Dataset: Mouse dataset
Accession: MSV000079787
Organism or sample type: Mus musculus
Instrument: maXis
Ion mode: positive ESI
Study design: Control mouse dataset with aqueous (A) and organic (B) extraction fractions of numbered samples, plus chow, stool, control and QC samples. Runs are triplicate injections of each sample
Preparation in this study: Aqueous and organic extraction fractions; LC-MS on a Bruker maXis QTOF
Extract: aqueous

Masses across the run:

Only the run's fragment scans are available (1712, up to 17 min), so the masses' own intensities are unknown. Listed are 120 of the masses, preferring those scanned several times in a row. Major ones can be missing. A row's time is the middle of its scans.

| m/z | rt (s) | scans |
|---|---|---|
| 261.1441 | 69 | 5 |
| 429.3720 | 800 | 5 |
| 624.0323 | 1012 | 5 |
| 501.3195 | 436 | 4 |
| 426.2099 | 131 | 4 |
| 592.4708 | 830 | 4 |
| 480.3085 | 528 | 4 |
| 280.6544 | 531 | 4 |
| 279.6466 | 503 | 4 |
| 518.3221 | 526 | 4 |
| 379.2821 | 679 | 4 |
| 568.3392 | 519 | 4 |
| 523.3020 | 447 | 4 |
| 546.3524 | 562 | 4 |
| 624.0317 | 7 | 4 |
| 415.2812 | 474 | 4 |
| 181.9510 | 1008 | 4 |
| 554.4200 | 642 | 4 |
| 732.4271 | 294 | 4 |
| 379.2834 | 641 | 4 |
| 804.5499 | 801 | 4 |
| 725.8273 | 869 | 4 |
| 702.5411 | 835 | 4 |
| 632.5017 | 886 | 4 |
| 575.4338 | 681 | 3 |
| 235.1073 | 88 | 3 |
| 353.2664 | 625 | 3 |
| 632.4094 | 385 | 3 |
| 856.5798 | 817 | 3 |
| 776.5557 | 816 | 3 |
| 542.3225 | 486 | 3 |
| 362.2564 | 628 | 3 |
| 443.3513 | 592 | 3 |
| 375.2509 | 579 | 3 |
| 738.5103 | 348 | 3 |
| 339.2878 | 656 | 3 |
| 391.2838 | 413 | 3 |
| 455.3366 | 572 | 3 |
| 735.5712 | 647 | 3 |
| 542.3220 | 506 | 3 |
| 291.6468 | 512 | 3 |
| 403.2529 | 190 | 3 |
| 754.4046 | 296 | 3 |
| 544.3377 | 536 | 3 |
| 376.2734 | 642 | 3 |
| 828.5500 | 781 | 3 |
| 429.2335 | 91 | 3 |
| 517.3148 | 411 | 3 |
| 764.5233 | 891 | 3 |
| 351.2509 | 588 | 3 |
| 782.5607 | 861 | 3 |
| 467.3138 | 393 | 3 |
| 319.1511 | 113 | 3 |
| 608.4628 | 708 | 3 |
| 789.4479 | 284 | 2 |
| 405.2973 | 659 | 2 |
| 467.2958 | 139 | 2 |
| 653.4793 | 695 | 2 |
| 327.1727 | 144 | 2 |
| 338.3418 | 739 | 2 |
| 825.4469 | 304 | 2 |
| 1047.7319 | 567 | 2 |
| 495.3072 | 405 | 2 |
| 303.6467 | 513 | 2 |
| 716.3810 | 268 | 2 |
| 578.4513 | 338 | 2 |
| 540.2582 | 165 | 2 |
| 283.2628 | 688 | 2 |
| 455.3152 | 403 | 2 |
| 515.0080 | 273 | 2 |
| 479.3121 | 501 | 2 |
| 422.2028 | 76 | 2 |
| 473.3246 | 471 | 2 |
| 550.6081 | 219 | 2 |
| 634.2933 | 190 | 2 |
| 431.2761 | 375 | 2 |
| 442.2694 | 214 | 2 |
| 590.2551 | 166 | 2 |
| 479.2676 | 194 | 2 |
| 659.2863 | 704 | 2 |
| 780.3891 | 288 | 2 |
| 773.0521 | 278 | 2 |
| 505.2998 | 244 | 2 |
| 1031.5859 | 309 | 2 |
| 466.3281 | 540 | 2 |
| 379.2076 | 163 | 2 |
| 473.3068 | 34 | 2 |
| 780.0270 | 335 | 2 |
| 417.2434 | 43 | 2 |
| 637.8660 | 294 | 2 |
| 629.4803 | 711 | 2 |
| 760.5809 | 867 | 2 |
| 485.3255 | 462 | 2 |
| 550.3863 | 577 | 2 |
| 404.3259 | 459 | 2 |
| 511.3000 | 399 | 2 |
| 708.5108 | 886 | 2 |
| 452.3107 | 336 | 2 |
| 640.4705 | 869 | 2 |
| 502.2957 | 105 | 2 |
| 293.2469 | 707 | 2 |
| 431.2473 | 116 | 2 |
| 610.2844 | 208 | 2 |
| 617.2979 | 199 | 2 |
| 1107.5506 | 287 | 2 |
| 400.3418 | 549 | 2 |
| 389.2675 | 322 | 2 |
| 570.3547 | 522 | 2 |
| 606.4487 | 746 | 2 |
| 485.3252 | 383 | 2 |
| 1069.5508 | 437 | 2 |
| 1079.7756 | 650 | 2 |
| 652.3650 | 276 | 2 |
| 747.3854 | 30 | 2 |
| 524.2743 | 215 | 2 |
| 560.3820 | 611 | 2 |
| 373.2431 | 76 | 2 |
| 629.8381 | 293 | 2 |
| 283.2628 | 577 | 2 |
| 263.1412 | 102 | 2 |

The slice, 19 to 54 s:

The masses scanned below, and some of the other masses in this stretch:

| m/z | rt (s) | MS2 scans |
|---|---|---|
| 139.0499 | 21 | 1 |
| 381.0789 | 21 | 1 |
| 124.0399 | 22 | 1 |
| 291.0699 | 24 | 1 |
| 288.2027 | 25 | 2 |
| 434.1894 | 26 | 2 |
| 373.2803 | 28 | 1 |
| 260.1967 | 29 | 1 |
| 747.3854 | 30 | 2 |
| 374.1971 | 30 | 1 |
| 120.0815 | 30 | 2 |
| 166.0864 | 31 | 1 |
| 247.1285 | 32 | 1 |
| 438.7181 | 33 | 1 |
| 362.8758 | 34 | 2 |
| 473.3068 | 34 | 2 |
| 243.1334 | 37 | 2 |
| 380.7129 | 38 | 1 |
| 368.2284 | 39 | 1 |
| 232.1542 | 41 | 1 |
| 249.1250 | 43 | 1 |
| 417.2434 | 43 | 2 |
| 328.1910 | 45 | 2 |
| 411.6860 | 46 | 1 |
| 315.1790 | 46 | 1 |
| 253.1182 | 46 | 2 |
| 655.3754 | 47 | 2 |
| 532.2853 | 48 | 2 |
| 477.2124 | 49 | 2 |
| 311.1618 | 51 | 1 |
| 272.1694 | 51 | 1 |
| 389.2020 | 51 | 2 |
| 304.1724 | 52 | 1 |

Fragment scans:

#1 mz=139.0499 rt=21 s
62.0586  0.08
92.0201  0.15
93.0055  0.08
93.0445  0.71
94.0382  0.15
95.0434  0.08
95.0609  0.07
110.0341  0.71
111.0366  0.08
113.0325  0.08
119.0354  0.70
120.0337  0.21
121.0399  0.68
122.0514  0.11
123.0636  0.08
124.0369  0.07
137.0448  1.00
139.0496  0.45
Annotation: Losses from the precursor: H2O to 121.0399, CH2O2 to 93.0445. Low-mass fragments fit 110.0341 C4H4N3O+, 95.0609 C5H7N2+, 93.0445 C5H5N2+. No formula scored well. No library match.

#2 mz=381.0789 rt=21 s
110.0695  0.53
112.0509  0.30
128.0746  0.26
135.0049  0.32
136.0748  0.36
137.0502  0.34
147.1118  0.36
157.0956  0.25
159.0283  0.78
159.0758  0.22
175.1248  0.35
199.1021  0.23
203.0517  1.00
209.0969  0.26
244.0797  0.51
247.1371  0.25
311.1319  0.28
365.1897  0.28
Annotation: Low-mass fragments fit 159.0758 C6H11N2O3+, 147.1118 C6H15N2O2+. No formula scored well. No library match.

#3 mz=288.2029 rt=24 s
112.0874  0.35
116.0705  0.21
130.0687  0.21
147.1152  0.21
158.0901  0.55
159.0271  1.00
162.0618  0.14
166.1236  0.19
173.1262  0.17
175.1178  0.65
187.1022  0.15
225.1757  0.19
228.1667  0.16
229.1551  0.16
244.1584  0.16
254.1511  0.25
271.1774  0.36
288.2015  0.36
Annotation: Losses from the precursor: NH3 to 271.1774. No formula scored well. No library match.

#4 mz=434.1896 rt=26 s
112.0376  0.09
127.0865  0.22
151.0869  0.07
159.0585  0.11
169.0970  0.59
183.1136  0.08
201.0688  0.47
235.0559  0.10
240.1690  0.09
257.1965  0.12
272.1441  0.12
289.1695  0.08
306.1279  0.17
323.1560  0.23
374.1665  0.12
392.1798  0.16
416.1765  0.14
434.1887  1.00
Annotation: Likely formula C17H31N5O4S2 ([M+H]+, ion C17H32N5O4S2+). A better scan would help confirm this.
Assigned peaks: 434.1887 = precursor | 416.1765 = C17H30N5O3S2+ loss of H2O | 392.1798 = C15H30N5O3S2+ loss of C2H2O | 374.1665 = C15H28N5O2S2+ loss of C2H4O2 | 323.1560 = C12H27N4O2S2+ | 289.1695 = C12H25N4O2S+ | 257.1965 = C12H25N4O2+ | 240.1690 = C12H22N3O2+ | 183.1136 = C9H15N2O2+ | 169.0970 = C8H13N2O2+ | 159.0585 = C6H11N2OS+ | 151.0869 = C8H11N2O+ | 127.0865 = C6H11N2O+

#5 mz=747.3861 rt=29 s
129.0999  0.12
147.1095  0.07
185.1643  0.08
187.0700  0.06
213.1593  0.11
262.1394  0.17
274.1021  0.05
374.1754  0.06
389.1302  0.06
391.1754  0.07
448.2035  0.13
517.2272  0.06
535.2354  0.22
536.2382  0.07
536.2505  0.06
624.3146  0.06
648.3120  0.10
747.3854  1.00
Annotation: Likely formula C31H54N8O13 ([M+H]+, ion C31H55N8O13+). A better scan would help confirm this.
Assigned peaks: 747.3854 = precursor | 274.1021 = C10H16N3O6+ | 213.1593 = C11H21N2O2+ | 185.1643 = C10H21N2O+
Structure candidates for C31H54N8O13 [M+H]+, most likely first: 28% CC(C)CC(NC(=O)C(N)C(C)C)C(=O)NC(CO)C(=O)NCC(=O)NC(CCC(=O)O)C(=O)NC(CC(=O)O)C(=O)NC(CCCCN)C(=O)O | 6% CCC(C)C(NC(=O)C(N)C(C)C)C(=O)NC(CO)C(=O)NCC(=O)NC(CCC(=O)O)C(=O)NC(CC(=O)O)C(=O)NC(CCCCN)C(=O)O (in silico) | 3% CC(C)CC(NC(=O)C(N)C(C)C)C(=O)NC(CO)C(=O)NC(C)C(=O)NC(CC(=O)O)C(=O)NC(CC(=O)O)C(=O)NC(CCCCN)C(=O)O | 63% other

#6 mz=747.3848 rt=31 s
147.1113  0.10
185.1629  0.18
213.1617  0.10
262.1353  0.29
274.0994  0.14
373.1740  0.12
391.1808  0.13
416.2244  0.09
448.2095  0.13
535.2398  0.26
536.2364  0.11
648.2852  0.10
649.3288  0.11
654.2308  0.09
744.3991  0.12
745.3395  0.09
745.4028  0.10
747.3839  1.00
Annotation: Best ion formula, uncertain: C31H55N8O13+. A better scan would help confirm this.
Assigned peaks: 747.3839 = precursor | 648.2852 = C25H42N7O13+ loss of C6H13N | 535.2398 = C24H39O13+ | 448.2095 = C22H30N3O7+ | 274.0994 = C5H16N5O8+
Structure candidates for C31H54N8O13 [M+H]+, most likely first: 25% CC(C)CC(NC(=O)C(N)C(C)C)C(=O)NC(CO)C(=O)NCC(=O)NC(CCC(=O)O)C(=O)NC(CC(=O)O)C(=O)NC(CCCCN)C(=O)O | 5% CCC(C)C(NC(=O)C(N)C(C)C)C(=O)NC(CO)C(=O)NCC(=O)NC(CCC(=O)O)C(=O)NC(CC(=O)O)C(=O)NC(CCCCN)C(=O)O (in silico) | 3% CC(C)CC(NC(=O)C(N)C(C)C)C(=O)NC(CO)C(=O)NC(C)C(=O)NC(CC(=O)O)C(=O)NC(CC(=O)O)C(=O)NC(CCCCN)C(=O)O | 67% other

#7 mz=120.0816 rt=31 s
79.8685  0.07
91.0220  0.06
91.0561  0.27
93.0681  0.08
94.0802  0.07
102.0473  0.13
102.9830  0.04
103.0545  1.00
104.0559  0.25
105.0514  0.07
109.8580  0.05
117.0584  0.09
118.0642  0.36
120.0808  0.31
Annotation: Best ion formula, uncertain: C8H10N+. A better scan would help confirm this.
Assigned peaks: 120.0808 = precursor | 103.0545 = C8H7+ loss of NH3 | 102.0473 = C8H6+•

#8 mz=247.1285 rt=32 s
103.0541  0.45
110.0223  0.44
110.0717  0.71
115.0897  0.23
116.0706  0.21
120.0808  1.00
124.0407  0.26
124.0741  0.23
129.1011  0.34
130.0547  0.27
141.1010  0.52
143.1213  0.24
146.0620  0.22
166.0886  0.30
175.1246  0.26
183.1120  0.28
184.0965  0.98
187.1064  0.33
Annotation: Best ion formula, uncertain: C10H19N2O5+. A better scan would help confirm this.
Assigned peaks: 187.1064 = C8H15N2O3+ loss of C2H4O2 | 184.0965 = C9H14NO3+ loss of CH5NO2 | 183.1120 = C9H15N2O2+ loss of CH2O2 + H2O | 141.1010 = C7H13N2O+ | 129.1011 = C6H13N2O+ | 120.0808 = C8H10N+ | 116.0706 = C5H10NO2+ | 103.0541 = C8H7+
Structure candidates for C10H18N2O5 [M+H]+, most likely first: 25% gamma-glutamylvaline, CC(C)C(NC(=O)CCC(N)C(=O)O)C(=O)O | 4% 2-amino-5-[[(1S)-1-carboxybutyl]amino]-5-oxopentanoic acid, CCCC(NC(=O)CCC(N)C(=O)O)C(=O)O | 71% other

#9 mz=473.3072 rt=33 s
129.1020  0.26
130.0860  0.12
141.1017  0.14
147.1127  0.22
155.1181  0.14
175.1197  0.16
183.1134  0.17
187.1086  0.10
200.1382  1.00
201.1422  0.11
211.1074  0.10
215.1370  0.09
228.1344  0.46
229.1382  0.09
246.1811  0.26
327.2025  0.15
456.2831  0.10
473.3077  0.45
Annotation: Likely formula C21H40N6O6 ([M+H]+, ion C21H41N6O6+). Likely class: Polypeptides.
Assigned peaks: 473.3077 = precursor | 456.2831 = C21H38N5O6+ loss of NH3 | 327.2025 = C15H27N4O4+ | 246.1811 = C11H24N3O3+ | 228.1344 = C10H18N3O3+ | 211.1074 = C10H15N2O3+ | 200.1382 = C9H18N3O2+ | 187.1086 = C8H15N2O3+ | 183.1134 = C9H15N2O2+ | 175.1197 = C6H15N4O2+ | 155.1181 = C8H15N2O+ | 147.1127 = C6H15N2O2+ | 141.1017 = C7H13N2O+ | 130.0860 = C6H12NO2+ | 129.1020 = C6H13N2O+
Structure candidates for C21H40N6O6 [M+H]+, most likely first: 8% CC(C)CC(NC(=O)C(N)CC(N)=O)C(=O)NC(C(=O)NC(CCCCN)C(=O)O)C(C)C (in silico) | 6% CCC(C)C(NC(=O)C(N)CC(N)=O)C(=O)NC(C(=O)NC(CCCCN)C(=O)O)C(C)C (in silico) | 86% other

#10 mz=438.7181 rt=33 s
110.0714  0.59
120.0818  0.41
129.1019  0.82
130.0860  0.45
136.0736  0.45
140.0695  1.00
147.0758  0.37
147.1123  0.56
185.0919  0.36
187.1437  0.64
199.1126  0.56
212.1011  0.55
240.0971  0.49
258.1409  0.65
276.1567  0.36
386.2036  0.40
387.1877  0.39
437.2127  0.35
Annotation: Low-mass fragments fit 147.1123 C6H15N2O2+, 147.0758 C5H11N2O3+, 120.0818 C8H10N+. No formula scored well. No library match.

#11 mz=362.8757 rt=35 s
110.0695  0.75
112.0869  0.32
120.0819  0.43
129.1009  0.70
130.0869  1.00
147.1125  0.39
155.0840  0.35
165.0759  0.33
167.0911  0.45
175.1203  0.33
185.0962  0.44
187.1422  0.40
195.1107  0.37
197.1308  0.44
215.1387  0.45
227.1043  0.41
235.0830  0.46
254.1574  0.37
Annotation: Low-mass fragments fit 130.0869 C6H12NO2+. No formula scored well. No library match.

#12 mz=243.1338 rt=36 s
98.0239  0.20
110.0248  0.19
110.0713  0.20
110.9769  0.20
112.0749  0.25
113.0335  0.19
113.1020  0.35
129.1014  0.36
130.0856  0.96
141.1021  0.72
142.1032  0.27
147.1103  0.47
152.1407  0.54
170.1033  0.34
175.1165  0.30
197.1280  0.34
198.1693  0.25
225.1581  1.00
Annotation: Best ion formula, uncertain: C11H19N2O4+.

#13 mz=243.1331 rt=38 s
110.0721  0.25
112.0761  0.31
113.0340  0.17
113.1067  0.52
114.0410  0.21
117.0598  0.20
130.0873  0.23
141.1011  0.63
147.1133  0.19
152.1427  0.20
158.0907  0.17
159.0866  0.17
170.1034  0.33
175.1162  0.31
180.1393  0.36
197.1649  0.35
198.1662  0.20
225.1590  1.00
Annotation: Best ion formula, uncertain: C11H19N2O4+. A better scan would help confirm this.

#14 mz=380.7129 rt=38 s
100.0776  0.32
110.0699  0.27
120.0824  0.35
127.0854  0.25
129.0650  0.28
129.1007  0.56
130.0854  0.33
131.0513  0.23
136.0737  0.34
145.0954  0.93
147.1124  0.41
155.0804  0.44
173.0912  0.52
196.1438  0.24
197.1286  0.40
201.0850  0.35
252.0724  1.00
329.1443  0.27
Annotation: Low-mass fragments fit 147.1124 C6H15N2O2+. No formula scored well. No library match.

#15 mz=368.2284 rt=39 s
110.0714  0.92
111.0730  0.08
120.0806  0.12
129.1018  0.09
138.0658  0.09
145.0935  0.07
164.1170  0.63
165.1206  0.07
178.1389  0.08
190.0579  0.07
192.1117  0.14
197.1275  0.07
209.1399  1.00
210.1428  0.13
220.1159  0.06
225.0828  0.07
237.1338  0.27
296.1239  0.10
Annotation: Likely formula C17H29N5O4 ([M+H]+, ion C17H30N5O4+).
Assigned peaks: 237.1338 = C11H17N4O2+ | 209.1399 = C10H17N4O+ | 197.1275 = C10H17N2O2+ | 192.1117 = C10H14N3O+ | 164.1170 = C9H14N3+ | 138.0658 = C6H8N3O+ | 129.1018 = C6H13N2O+ | 120.0806 = C8H10N+ | 110.0714 = C5H8N3+
Structure candidates for C17H29N5O4 [M+H]+, most likely first: 17% CCC(C)C(NC(=O)C(NC(=O)C(N)Cc1cnc[nH]1)C(C)C)C(=O)O | 6% CC(C)CC(NC(=O)C(NC(=O)C(N)Cc1cnc[nH]1)C(C)C)C(=O)O | 77% other

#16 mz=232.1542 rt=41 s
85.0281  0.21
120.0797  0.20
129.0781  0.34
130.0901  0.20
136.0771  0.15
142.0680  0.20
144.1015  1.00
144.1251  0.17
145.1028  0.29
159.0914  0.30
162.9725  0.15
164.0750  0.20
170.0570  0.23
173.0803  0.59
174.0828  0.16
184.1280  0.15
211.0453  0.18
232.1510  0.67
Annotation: Losses from the precursor: C3H9N to 173.0803. Low-mass fragments fit 159.0914 C10H11N2+, 85.0281 C4H5O2+. Tentative formulas, best first: C11H22NO4+, score 0.15. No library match.

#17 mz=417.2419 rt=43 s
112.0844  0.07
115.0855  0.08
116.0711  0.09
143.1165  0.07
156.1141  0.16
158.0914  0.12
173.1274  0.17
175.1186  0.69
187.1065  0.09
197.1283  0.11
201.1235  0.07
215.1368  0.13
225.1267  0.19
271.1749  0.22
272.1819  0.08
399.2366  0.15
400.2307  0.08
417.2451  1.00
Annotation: Likely formula C17H32N6O6 ([M+H]+, ion C17H33N6O6+). Likely class: Polypeptides. A better scan would help confirm this.
Assigned peaks: 417.2451 = precursor | 399.2366 = C17H31N6O5+ loss of H2O | 271.1749 = C12H23N4O3+ | 201.1235 = C9H17N2O3+ | 197.1283 = C10H17N2O2+ | 175.1186 = C6H15N4O2+ | 173.1274 = C8H17N2O2+ | 158.0914 = C6H12N3O2+ | 116.0711 = C5H10NO2+

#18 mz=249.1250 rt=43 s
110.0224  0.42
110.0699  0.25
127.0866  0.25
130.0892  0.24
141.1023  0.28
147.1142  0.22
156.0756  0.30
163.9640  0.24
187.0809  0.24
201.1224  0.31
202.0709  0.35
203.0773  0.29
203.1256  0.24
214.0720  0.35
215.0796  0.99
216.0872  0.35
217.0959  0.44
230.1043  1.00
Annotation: Best ion formula, uncertain: C13H17N2O3+. The call may need more than this one scan.

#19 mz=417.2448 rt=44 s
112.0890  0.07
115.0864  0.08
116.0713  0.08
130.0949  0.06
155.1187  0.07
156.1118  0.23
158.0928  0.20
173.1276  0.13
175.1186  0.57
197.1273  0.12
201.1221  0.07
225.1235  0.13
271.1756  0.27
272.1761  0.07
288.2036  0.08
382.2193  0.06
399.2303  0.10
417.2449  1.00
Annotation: Likely formula C17H32N6O6 ([M+H]+, ion C17H33N6O6+). Likely class: Polypeptides.
Assigned peaks: 417.2449 = precursor | 288.2036 = C12H26N5O3+ | 271.1756 = C12H23N4O3+ | 225.1235 = C11H17N2O3+ | 197.1273 = C10H17N2O2+ | 175.1186 = C6H15N4O2+ | 173.1276 = C8H17N2O2+ | 158.0928 = C6H12N3O2+ | 155.1187 = C8H15N2O+ | 116.0713 = C5H10NO2+ | 115.0864 = C5H11N2O+

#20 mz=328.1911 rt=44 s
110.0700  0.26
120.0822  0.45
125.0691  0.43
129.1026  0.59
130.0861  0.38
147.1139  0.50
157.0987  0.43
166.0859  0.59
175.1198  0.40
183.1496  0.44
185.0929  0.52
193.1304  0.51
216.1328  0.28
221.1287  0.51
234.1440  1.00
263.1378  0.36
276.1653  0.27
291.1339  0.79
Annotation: Best ion formula, uncertain: C20H26NO3+. Some main peaks are unassigned, so the spectrum may be mixed.

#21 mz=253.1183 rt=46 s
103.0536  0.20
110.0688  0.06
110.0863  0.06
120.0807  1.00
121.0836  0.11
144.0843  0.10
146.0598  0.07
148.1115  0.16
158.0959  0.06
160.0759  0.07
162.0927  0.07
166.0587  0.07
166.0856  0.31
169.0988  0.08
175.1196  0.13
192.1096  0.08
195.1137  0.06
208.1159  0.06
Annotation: Likely formula C12H16N2O4 ([M+H]+, ion C12H17N2O4+). Likely class: Carboxylic acids and derivatives.
Assigned peaks: 195.1137 = C10H15N2O2+ loss of C2H2O2 | 166.0856 = C9H12NO2+ loss of C3H5NO2 | 160.0759 = C10H10NO+ loss of C2H7NO3 | 158.0959 = C11H12N+ loss of CH5NO4 | 148.1115 = C10H14N+ | 146.0598 = C9H8NO+ | 120.0807 = C8H10N+ | 103.0536 = C8H7+
Structure candidates for C12H16N2O4 [M+H]+, most likely first: 5% Ser-phe, NC(CO)C(=O)NC(Cc1ccccc1)C(=O)O | 5% H-Phe-Ser-OH, NC(Cc1ccccc1)C(=O)NC(CO)C(=O)O | 90% other

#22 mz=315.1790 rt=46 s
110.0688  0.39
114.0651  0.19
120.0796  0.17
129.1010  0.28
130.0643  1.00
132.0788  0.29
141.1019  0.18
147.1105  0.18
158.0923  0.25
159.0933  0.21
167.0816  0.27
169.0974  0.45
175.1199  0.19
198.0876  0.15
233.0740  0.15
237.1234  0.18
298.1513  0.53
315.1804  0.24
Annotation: Losses from the precursor: NH3 to 298.1513. Low-mass fragments fit 114.0651 C4H8N3O+. Tentative formulas, best first: C15H24N4NaO2+, score 0.18. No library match.

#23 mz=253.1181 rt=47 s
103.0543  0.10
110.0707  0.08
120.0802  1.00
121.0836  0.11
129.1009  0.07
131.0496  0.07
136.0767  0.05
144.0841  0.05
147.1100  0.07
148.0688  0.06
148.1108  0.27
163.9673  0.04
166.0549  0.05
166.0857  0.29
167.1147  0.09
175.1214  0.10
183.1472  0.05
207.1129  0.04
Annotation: [M+H]+ of C12H16N2O4; a weak lead is Ser-phe, NC(CO)C(=O)NC(Cc1ccccc1)C(=O)O or something close to it. Likely class: Carboxylic acids and derivatives.
Assigned peaks: 207.1129 = C11H15N2O2+ loss of CH2O2 | 166.0857 = C9H12NO2+ loss of C3H5NO2 | 148.1108 = C10H14N+ | 136.0767 = C8H10NO+ | 131.0496 = C9H7O+ | 129.1009 = C6H13N2O+ | 120.0802 = C8H10N+ | 103.0543 = C8H7+
Structure candidates for C12H16N2O4 [M+H]+, most likely first: 37% Ser-phe, NC(CO)C(=O)NC(Cc1ccccc1)C(=O)O | 3% H-Phe-Ser-OH, NC(Cc1ccccc1)C(=O)NC(CO)C(=O)O | 60% other

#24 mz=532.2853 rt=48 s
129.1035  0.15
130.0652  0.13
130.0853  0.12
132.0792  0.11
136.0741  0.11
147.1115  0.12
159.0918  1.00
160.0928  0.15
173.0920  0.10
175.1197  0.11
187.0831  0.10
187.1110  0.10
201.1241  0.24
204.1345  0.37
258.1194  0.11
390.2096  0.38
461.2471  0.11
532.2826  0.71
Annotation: Low-mass fragments fit 147.1115 C6H15N2O2+, 130.0652 C9H8N+. No formula scored well. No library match.

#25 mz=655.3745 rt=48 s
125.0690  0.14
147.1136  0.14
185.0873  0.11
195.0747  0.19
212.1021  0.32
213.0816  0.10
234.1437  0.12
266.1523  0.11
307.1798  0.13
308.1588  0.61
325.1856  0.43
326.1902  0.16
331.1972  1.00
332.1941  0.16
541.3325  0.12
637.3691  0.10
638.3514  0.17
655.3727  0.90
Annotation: Losses from the precursor: NH3 to 638.3514. Tentative formulas, best first: C28H55N4O13+, score 0.25. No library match.

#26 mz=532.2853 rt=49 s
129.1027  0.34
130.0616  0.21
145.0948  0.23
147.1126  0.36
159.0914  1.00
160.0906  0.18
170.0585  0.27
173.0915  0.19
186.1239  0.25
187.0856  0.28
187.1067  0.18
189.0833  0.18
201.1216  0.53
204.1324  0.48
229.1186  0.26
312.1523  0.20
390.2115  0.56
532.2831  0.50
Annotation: [M+H]+ of C25H37N7O6; a weak lead is CC(N)C(=O)NC(C)C(=O)NC(Cc1c[nH]c2ccccc12)C(=O)NCC(=O)NC(CCCCN)C(=O)O or something close to it. A better scan would help confirm this.
Assigned peaks: 532.2831 = precursor | 187.1067 = C8H15N2O3+ | 187.0856 = C11H11N2O+ | 186.1239 = C8H16N3O2+ | 173.0915 = C7H13N2O3+ | 170.0585 = C9H6N4+• | 159.0914 = C10H11N2+ | 147.1126 = C6H15N2O2+ | 130.0616 = C4H8N3O2+ | 129.1027 = C6H13N2O+

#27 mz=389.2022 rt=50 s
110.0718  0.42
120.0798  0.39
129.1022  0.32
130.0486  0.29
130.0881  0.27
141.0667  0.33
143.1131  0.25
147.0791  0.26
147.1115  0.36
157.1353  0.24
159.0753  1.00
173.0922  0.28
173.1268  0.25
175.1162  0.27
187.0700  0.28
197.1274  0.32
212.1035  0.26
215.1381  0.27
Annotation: Likely formula C16H28N4O7 ([M+H]+, ion C16H29N4O7+). A better scan would help confirm this.
Assigned peaks: 215.1381 = C10H19N2O3+ | 212.1035 = C9H14N3O3+ | 197.1274 = C10H17N2O2+ | 187.0700 = C7H11N2O4+ | 173.0922 = C7H13N2O3+ | 159.0753 = C6H11N2O3+ | 147.1115 = C6H15N2O2+ | 147.0791 = C8H9N3+• | 141.0667 = C6H9N2O2+ | 129.1022 = C6H13N2O+ | 120.0798 = C8H10N+ | 110.0718 = C5H8N3+
Structure candidates for C16H28N4O7 [M+H]+, most likely first: 15% Glu-Gln-Leu, CC(C)CC(NC(=O)C(CCC(N)=O)NC(=O)C(N)CCC(=O)O)C(=O)O | 5% Gln-Glu-Ile, CCC(C)C(NC(=O)C(CCC(=O)O)NC(=O)C(N)CCC(N)=O)C(=O)O | 4% Gln-Glu-Leu, CC(C)CC(NC(=O)C(CCC(=O)O)NC(=O)C(N)CCC(N)=O)C(=O)O | 3% Glu-Gln-Ile, CCC(C)C(NC(=O)C(CCC(N)=O)NC(=O)C(N)CCC(=O)O)C(=O)O | 73% other

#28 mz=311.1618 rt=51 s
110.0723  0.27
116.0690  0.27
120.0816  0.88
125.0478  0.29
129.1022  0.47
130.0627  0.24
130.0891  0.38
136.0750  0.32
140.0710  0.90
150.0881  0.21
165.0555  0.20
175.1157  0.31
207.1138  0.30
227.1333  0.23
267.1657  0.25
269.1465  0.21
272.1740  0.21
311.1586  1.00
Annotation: Low-mass fragments fit 140.0710 C7H10NO2+, 120.0816 C8H10N+. No formula scored well. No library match.

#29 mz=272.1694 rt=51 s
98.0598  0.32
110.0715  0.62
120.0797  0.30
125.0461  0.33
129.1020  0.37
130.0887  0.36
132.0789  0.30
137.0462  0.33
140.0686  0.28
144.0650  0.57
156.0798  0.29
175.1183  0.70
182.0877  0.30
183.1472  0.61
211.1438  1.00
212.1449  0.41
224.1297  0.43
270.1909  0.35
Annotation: No formula scored well. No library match.

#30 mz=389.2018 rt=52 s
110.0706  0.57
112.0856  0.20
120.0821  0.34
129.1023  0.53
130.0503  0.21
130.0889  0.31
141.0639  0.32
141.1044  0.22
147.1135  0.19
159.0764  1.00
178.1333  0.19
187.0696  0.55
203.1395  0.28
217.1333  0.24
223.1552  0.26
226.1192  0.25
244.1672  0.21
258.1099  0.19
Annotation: Likely formula C16H28N4O7 ([M+H]+, ion C16H29N4O7+). A better scan would help confirm this.
Assigned peaks: 226.1192 = C10H16N3O3+ | 217.1333 = C13H17N2O+ | 203.1395 = C9H19N2O3+ | 178.1333 = C10H16N3+ | 159.0764 = C6H11N2O3+ | 147.1135 = C6H15N2O2+ | 130.0503 = C5H8NO3+ | 129.1023 = C6H13N2O+ | 112.0856 = C5H10N3+ | 110.0706 = C5H8N3+
Structure candidates for C16H28N4O7 [M+H]+, most likely first: 15% Glu-Gln-Leu, CC(C)CC(NC(=O)C(CCC(N)=O)NC(=O)C(N)CCC(=O)O)C(=O)O | 5% Gln-Glu-Ile, CCC(C)C(NC(=O)C(CCC(=O)O)NC(=O)C(N)CCC(N)=O)C(=O)O | 4% Gln-Glu-Leu, CC(C)CC(NC(=O)C(CCC(=O)O)NC(=O)C(N)CCC(N)=O)C(=O)O | 3% Glu-Gln-Ile, CCC(C)C(NC(=O)C(CCC(N)=O)NC(=O)C(N)CCC(=O)O)C(=O)O | 73% other

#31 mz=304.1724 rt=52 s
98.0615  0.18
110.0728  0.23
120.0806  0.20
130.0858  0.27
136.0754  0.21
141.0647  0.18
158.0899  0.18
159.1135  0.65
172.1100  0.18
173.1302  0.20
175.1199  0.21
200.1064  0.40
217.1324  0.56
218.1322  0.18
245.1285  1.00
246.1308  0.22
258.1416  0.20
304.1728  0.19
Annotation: Low-mass fragments fit 120.0806 C8H10N+. No formula scored well. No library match.

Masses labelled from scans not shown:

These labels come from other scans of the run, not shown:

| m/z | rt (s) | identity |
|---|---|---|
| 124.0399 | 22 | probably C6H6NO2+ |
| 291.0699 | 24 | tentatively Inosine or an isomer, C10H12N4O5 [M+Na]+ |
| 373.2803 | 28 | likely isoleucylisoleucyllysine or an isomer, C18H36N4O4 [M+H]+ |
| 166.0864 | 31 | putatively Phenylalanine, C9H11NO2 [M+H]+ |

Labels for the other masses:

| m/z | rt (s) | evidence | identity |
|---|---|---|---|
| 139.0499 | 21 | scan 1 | unlabelled |
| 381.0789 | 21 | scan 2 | unlabelled |
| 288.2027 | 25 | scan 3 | unlabelled |
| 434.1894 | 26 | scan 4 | probably C17H31N5O4S2 [M+H]+ |
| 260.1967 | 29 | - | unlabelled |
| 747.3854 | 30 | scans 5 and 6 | probably C31H54N8O13 [M+H]+ |
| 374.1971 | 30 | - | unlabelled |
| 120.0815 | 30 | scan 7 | tentatively C8H10N+ |
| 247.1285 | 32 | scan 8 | tentatively C10H19N2O5+ |
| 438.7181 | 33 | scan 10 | unlabelled |
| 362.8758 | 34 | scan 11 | unlabelled |
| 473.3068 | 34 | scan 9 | probably C21H40N6O6 [M+H]+ |
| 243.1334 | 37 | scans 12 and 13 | tentatively C11H19N2O4+ |
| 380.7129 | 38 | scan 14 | unlabelled |
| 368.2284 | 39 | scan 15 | probably C17H29N5O4 [M+H]+ |
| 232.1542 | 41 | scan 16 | unlabelled |
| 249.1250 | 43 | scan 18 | tentatively C13H17N2O3+ |
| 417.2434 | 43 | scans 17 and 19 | probably C17H32N6O6 [M+H]+ |
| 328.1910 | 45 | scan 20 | tentatively C20H26NO3+ (the spectrum may be mixed) |
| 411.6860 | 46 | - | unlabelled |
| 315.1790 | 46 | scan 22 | unlabelled |
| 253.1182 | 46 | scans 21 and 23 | tentatively Ser-phe or an isomer, C12H16N2O4 [M+H]+ |
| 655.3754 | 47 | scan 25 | unlabelled |
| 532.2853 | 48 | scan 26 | tentatively CC(N)C(=O)NC(C)C(=O)NC(Cc1c[nH]c2ccccc12)C(=O)NCC(=O)NC(CCCCN)C(=O)O or an isomer, C25H37N7O6 [M+H]+ |
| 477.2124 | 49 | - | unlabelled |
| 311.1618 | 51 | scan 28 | unlabelled |
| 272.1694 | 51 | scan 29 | unlabelled |
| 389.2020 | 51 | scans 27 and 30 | probably C16H28N4O7 [M+H]+ |
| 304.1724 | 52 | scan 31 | unlabelled |